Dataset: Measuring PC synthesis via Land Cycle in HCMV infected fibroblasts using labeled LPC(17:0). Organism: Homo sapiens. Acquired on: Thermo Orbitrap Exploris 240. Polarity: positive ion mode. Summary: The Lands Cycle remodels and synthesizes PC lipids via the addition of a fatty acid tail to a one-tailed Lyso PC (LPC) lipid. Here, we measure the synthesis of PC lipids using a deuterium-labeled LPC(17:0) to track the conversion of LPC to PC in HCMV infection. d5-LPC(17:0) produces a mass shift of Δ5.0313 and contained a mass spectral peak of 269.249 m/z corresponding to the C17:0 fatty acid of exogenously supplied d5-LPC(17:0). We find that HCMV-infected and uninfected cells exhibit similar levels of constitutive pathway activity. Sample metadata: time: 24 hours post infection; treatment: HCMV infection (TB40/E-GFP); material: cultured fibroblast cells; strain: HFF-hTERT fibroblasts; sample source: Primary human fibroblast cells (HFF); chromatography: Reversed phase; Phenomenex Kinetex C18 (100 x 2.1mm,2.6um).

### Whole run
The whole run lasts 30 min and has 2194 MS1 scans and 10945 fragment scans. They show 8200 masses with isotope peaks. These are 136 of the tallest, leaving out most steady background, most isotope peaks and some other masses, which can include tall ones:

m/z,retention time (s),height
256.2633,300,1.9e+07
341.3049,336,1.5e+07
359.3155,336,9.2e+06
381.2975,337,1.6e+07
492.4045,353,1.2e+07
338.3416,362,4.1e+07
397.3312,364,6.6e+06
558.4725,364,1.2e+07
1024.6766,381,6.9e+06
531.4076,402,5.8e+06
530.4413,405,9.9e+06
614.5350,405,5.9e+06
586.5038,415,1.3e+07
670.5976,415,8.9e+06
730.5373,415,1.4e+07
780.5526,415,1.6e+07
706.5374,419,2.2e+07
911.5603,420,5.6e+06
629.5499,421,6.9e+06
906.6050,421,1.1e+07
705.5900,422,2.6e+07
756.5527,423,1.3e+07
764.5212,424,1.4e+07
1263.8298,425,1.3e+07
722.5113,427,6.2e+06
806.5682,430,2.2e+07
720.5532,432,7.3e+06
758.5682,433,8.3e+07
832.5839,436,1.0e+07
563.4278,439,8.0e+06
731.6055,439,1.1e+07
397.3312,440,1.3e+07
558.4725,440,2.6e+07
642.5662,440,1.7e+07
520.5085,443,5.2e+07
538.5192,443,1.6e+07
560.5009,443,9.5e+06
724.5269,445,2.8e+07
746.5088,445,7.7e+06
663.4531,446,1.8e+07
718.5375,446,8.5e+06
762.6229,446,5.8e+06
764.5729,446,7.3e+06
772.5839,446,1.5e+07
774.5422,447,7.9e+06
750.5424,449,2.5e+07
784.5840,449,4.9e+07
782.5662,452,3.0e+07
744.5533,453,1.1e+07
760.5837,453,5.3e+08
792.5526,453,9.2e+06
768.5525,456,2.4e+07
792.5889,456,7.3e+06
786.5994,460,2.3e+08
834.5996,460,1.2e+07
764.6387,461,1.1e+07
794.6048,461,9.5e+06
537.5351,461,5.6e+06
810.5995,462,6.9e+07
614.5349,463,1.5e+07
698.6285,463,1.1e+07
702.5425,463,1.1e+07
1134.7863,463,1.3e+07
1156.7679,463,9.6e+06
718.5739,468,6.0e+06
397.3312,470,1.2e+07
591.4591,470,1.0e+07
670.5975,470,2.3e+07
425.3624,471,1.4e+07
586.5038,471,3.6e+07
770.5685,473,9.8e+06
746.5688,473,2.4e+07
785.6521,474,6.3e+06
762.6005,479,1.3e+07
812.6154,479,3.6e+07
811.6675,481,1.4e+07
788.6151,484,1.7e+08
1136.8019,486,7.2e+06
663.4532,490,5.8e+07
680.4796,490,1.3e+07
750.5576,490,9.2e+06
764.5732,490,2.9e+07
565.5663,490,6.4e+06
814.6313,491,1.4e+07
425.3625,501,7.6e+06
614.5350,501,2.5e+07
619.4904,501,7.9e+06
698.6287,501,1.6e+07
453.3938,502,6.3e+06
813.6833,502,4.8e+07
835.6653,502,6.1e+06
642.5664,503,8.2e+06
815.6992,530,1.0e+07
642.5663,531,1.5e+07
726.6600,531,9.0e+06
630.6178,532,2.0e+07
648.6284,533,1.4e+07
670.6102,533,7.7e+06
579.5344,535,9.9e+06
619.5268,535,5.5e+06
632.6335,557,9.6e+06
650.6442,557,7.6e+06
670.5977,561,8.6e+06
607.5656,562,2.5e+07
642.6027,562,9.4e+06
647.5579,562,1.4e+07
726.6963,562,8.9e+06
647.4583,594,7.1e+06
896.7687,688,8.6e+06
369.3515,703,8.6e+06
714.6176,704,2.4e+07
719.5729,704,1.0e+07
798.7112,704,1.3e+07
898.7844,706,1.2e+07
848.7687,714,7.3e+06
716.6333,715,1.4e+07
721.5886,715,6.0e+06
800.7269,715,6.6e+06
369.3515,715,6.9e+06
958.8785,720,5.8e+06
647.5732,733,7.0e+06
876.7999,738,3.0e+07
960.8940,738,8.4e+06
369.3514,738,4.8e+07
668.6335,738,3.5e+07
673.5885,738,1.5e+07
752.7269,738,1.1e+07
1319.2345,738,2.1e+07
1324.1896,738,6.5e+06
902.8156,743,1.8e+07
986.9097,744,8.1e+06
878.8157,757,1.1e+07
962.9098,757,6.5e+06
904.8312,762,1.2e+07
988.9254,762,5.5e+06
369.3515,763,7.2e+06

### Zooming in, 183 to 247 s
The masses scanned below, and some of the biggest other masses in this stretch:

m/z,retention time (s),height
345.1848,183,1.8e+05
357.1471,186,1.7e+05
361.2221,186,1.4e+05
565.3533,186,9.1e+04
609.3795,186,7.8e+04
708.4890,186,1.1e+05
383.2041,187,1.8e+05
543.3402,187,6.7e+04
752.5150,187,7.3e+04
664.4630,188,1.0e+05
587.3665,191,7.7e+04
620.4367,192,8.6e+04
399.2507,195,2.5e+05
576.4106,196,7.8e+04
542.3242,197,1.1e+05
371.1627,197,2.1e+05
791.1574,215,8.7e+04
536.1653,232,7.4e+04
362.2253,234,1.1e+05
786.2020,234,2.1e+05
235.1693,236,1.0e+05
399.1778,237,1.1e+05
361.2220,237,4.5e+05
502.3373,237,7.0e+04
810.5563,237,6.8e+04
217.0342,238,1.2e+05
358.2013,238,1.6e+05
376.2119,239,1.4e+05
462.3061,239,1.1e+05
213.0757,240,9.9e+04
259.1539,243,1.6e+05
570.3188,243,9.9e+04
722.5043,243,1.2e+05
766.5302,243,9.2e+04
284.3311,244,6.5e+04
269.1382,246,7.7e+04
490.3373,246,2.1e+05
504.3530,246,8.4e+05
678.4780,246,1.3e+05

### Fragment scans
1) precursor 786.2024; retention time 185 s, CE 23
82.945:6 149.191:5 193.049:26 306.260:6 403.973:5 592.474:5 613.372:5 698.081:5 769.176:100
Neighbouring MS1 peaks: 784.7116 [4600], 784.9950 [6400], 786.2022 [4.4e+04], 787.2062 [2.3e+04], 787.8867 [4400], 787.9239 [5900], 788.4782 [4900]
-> Likely O=C1OCCOC(=O)c2ccc(cc2)C(=O)OCCOC(=O)c2ccc(cc2)C(=O)OCCOC(=O)c2ccc(cc2)C(=O)OCCOC(=O)c2ccc1cc2 (C40H32O16, [M+NH4]+). (p = 0.70).
Peak assignments:
  193.049 C10H9O4+
  769.176 C40H33O16+ loss of NH3
Possible structures for C40H32O16 [M+NH4]+ (probability):
  O=C1OCCOC(=O)c2ccc(cc2)C(=O)OCCOC(=O)c2ccc(cc2)C(=O)OCCOC(=O)c2ccc(cc2)C(=O)OCCOC(=O)c2ccc1cc2, p=70%
  none of these, p=30%

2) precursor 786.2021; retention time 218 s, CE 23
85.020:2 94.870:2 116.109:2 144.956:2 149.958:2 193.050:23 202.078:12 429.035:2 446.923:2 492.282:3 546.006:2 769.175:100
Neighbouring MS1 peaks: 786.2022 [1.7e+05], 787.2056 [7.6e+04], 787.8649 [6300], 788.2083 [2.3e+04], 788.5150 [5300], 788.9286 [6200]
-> Tentatively O=C1OCCOC(=O)c2ccc(cc2)C(=O)OCCOC(=O)c2ccc(cc2)C(=O)OCCOC(=O)c2ccc(cc2)C(=O)OCCOC(=O)c2ccc1cc2 (C40H32O16, [M+NH4]+). A better scan would help confirm this. (p = 0.67).
Peak assignments:
  193.050 C10H9O4+
  202.078 C16H10+•
  769.175 C40H33O16+ loss of NH3
Possible structures for C40H32O16 [M+NH4]+ (probability):
  O=C1OCCOC(=O)c2ccc(cc2)C(=O)OCCOC(=O)c2ccc(cc2)C(=O)OCCOC(=O)c2ccc(cc2)C(=O)OCCOC(=O)c2ccc1cc2, p=67%
  none of these, p=33%

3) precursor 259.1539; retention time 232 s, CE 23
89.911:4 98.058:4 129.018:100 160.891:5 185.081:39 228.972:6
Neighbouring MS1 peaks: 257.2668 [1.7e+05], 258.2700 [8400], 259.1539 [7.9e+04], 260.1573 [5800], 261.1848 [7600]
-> Ion C13H23O5+, likely [M+H]+ of C13H22O5; structure open. A better scan would help confirm this. (p = 0.86).
Peak assignments:
  129.018 C5H5O4+
  185.081 C9H13O4+ loss of C4H10O
Possible structures for C13H22O5 [M+H]+ (probability):
  dibutyl 3-oxopentanedioate, CCCCOC(=O)CC(=O)CC(=O)OCCCC, p=7%
  dibutyl 2-acetylpropanedioate, CCCCOC(=O)C(C(C)=O)C(=O)OCCCC, p=4%
  none of these, p=89%

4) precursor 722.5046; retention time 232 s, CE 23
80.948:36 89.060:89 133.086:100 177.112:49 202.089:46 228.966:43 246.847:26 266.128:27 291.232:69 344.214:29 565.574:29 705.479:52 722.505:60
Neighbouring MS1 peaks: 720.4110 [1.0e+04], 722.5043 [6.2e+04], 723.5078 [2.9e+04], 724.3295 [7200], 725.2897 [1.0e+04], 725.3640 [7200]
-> Ion formula probably C37H72NO12+. (p = 0.51).
Peak assignments:
  89.060 C4H9O2+
  133.086 C6H13O3+
  177.112 C8H17O4+
  291.232 C19H31O2+
  344.214 C25H28O+•
  705.479 C37H69O12+ loss of NH3
  722.505 C37H72NO12+ precursor
Possible structures for C37H68O12 [M+NH4]+ (probability):
  CCCCCCCCCc1ccc(OCCOCCOCCOCCOCCOCCOCCOCCOCCOCCOCCO)cc1, p=16%
  none of these, p=84%

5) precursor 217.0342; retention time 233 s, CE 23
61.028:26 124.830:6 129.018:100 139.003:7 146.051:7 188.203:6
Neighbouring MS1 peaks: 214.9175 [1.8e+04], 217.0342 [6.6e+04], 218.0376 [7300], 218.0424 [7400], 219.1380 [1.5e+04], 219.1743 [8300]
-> Ion C8H9O7+, likely [M+H]+ of C8H8O7; structure open. (p = 0.87). Class: Carboxylic acids and derivatives.
Peak assignments:
  61.028 C2H5O2+
  129.018 C5H5O4+ loss of C3H4O3
Possible structures for C8H10O8 [M+H-H2O]+ (probability):
  Citric acid acetate, CC(=O)OC(CC(=O)O)(CC(=O)O)C(=O)O, p=10%
  Acetyl citrate, CC(=O)OC(=O)CC(O)(CC(=O)O)C(=O)O, p=9%
  3-acetyloxycarbonyl-3-hydroxypentanedioic acid, CC(=O)OC(=O)C(O)(CC(=O)O)CC(=O)O, p=4%
  none of these, p=77%

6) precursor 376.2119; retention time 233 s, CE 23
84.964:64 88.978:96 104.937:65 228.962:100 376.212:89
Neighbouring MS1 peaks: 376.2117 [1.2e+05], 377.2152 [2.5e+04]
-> Ion formula probably C21H30NO5+. A better scan would help confirm this. Some main peaks are unassigned, so the spectrum may be mixed.

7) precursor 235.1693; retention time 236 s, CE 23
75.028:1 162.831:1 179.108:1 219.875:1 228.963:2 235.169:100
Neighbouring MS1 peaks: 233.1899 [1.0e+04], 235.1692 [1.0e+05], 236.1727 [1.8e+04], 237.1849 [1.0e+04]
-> Composition C15H23O2+; not identified further. A better scan would help confirm this.

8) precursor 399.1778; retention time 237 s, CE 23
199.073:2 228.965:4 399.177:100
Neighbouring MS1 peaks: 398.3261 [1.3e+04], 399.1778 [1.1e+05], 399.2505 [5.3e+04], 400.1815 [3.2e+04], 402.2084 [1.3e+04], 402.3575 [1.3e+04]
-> Ion formula probably C21H28NaO6+. A better scan would help confirm this.

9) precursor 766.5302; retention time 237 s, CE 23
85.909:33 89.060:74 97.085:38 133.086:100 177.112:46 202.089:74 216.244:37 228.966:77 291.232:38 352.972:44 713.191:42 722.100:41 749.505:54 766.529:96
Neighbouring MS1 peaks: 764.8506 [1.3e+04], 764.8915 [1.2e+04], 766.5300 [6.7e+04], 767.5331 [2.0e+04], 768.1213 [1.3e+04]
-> Ion formula probably C39H76NO13+.

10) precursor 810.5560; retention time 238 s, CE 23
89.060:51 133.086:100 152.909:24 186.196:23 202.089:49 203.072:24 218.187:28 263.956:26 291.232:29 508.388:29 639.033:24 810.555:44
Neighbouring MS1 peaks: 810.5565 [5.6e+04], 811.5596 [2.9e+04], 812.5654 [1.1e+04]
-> No confident match or formula.

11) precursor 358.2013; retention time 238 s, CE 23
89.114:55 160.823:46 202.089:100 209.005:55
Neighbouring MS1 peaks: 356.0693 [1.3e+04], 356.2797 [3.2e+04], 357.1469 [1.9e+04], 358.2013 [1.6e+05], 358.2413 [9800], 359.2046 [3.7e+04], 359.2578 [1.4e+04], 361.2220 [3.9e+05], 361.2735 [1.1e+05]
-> Ion formula probably C21H28NO4+.

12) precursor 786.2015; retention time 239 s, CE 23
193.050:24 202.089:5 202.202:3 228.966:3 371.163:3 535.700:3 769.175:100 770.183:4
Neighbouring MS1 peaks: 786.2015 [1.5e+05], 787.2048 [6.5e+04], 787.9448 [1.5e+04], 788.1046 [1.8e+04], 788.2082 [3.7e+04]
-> Likely O=C1OCCOC(=O)c2ccc(cc2)C(=O)OCCOC(=O)c2ccc(cc2)C(=O)OCCOC(=O)c2ccc(cc2)C(=O)OCCOC(=O)c2ccc1cc2 (C40H32O16, [M+NH4]+). (p = 0.72).
Peak assignments:
  193.050 C10H9O4+
  769.175 C40H33O16+ loss of NH3
Possible structures for C40H32O16 [M+NH4]+ (probability):
  O=C1OCCOC(=O)c2ccc(cc2)C(=O)OCCOC(=O)c2ccc(cc2)C(=O)OCCOC(=O)c2ccc(cc2)C(=O)OCCOC(=O)c2ccc1cc2, p=72%
  none of these, p=28%

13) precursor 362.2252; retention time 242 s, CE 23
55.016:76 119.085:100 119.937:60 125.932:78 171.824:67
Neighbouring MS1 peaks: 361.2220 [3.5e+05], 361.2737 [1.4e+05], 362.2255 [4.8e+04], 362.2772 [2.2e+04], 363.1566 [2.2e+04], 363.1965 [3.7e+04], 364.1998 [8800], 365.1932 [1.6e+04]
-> Ion formula probably C18H33O7+. What was isolated is the M+1 isotope of that ion.

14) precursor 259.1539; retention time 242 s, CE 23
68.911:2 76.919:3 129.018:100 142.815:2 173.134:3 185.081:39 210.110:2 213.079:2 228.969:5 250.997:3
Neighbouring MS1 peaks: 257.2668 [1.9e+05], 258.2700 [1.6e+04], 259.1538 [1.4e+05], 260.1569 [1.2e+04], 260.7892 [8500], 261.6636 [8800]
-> Ion formula probably C13H23O5+. (p = 0.73).
Peak assignments:
  129.018 C5H5O4+
  185.081 C9H13O4+ loss of C4H10O

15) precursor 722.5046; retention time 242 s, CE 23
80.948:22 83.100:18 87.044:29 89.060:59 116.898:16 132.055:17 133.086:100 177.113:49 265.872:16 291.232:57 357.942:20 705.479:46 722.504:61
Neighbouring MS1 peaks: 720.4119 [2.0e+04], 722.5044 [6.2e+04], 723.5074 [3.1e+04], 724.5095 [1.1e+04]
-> Ion formula probably C37H72NO12+. (p = 0.51).
Peak assignments:
  87.044 C4H7O2+
  89.060 C4H9O2+
  133.086 C6H13O3+
  177.113 C8H17O4+
  291.232 C19H31O2+
  705.479 C37H69O12+ loss of NH3
  722.504 C37H72NO12+ precursor
Possible structures for C37H68O12 [M+NH4]+ (probability):
  CCCCCCCCCc1ccc(OCCOCCOCCOCCOCCOCCOCCOCCOCCOCCOCCO)cc1, p=16%
  none of these, p=84%

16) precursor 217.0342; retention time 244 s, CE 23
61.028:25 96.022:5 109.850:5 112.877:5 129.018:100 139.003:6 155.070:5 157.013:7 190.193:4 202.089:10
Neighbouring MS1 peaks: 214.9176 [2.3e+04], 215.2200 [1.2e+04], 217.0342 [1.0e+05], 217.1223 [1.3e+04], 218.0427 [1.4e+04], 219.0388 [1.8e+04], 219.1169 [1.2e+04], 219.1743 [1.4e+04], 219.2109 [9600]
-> Ion C8H9O7+, likely [M+H]+ of C8H8O7; structure open. (p = 0.87). Class: Carboxylic acids and derivatives.
Peak assignments:
  61.028 C2H5O2+
  129.018 C5H5O4+ loss of C3H4O3
  157.013 C6H5O5+ loss of C2H4O2
Possible structures for C8H10O8 [M+H-H2O]+ (probability):
  Citric acid acetate, CC(=O)OC(CC(=O)O)(CC(=O)O)C(=O)O, p=10%
  Acetyl citrate, CC(=O)OC(=O)CC(O)(CC(=O)O)C(=O)O, p=9%
  3-acetyloxycarbonyl-3-hydroxypentanedioic acid, CC(=O)OC(=O)C(O)(CC(=O)O)CC(=O)O, p=4%
  none of these, p=77%

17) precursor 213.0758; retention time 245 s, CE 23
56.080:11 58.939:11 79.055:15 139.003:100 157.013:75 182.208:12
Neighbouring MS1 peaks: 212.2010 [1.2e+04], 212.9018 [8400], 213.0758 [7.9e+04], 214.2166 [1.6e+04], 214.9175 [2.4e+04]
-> Ion formula probably C10H13O5+. (p = 0.68).
Peak assignments:
  157.013 C6H5O5+ loss of C4H8

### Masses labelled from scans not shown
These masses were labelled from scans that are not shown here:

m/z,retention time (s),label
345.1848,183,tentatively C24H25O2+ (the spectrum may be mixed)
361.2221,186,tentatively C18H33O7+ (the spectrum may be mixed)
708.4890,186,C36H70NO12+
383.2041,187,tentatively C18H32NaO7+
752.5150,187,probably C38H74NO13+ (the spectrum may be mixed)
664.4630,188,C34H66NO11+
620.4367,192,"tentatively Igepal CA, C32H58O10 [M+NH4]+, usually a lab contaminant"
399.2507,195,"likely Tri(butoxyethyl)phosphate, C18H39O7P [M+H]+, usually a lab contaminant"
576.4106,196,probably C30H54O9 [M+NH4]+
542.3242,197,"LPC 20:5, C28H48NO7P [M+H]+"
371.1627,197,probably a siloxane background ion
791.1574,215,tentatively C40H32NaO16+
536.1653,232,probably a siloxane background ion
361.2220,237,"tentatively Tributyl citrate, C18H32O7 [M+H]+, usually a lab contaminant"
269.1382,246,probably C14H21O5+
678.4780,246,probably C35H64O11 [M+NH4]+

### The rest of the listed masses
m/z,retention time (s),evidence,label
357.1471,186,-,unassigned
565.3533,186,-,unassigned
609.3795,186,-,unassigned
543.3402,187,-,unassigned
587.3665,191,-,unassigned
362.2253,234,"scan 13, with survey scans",probably an isotope peak of 361.2220
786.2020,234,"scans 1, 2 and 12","likely O=C1OCCOC(=O)c2ccc(cc2)C(=O)OCCOC(=O)c2ccc(cc2)C(=O)OCCOC(=O)c2ccc(cc2)C(=O)OCCOC(=O)c2ccc1cc2, C40H32O16 [M+NH4]+, usually a lab contaminant"
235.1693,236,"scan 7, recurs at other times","probably C15H23O2+ (perhaps background, or a peak's tail)"
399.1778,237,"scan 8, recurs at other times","tentatively C21H28NaO6+ (perhaps background, or a peak's tail)"
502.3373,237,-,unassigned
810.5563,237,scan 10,unassigned
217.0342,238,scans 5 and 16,probably C8H8O7 [M+H]+
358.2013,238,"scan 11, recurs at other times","tentatively C21H28NO4+ (perhaps background, or a peak's tail)"
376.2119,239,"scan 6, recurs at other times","tentatively C21H30NO5+ (the spectrum may be mixed) (perhaps background, or a peak's tail)"
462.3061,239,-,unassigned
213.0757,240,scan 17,tentatively C10H13O5+
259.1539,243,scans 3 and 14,probably C13H22O5 [M+H]+
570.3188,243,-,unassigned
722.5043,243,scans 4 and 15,tentatively C37H72NO12+
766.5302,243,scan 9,tentatively C39H76NO13+
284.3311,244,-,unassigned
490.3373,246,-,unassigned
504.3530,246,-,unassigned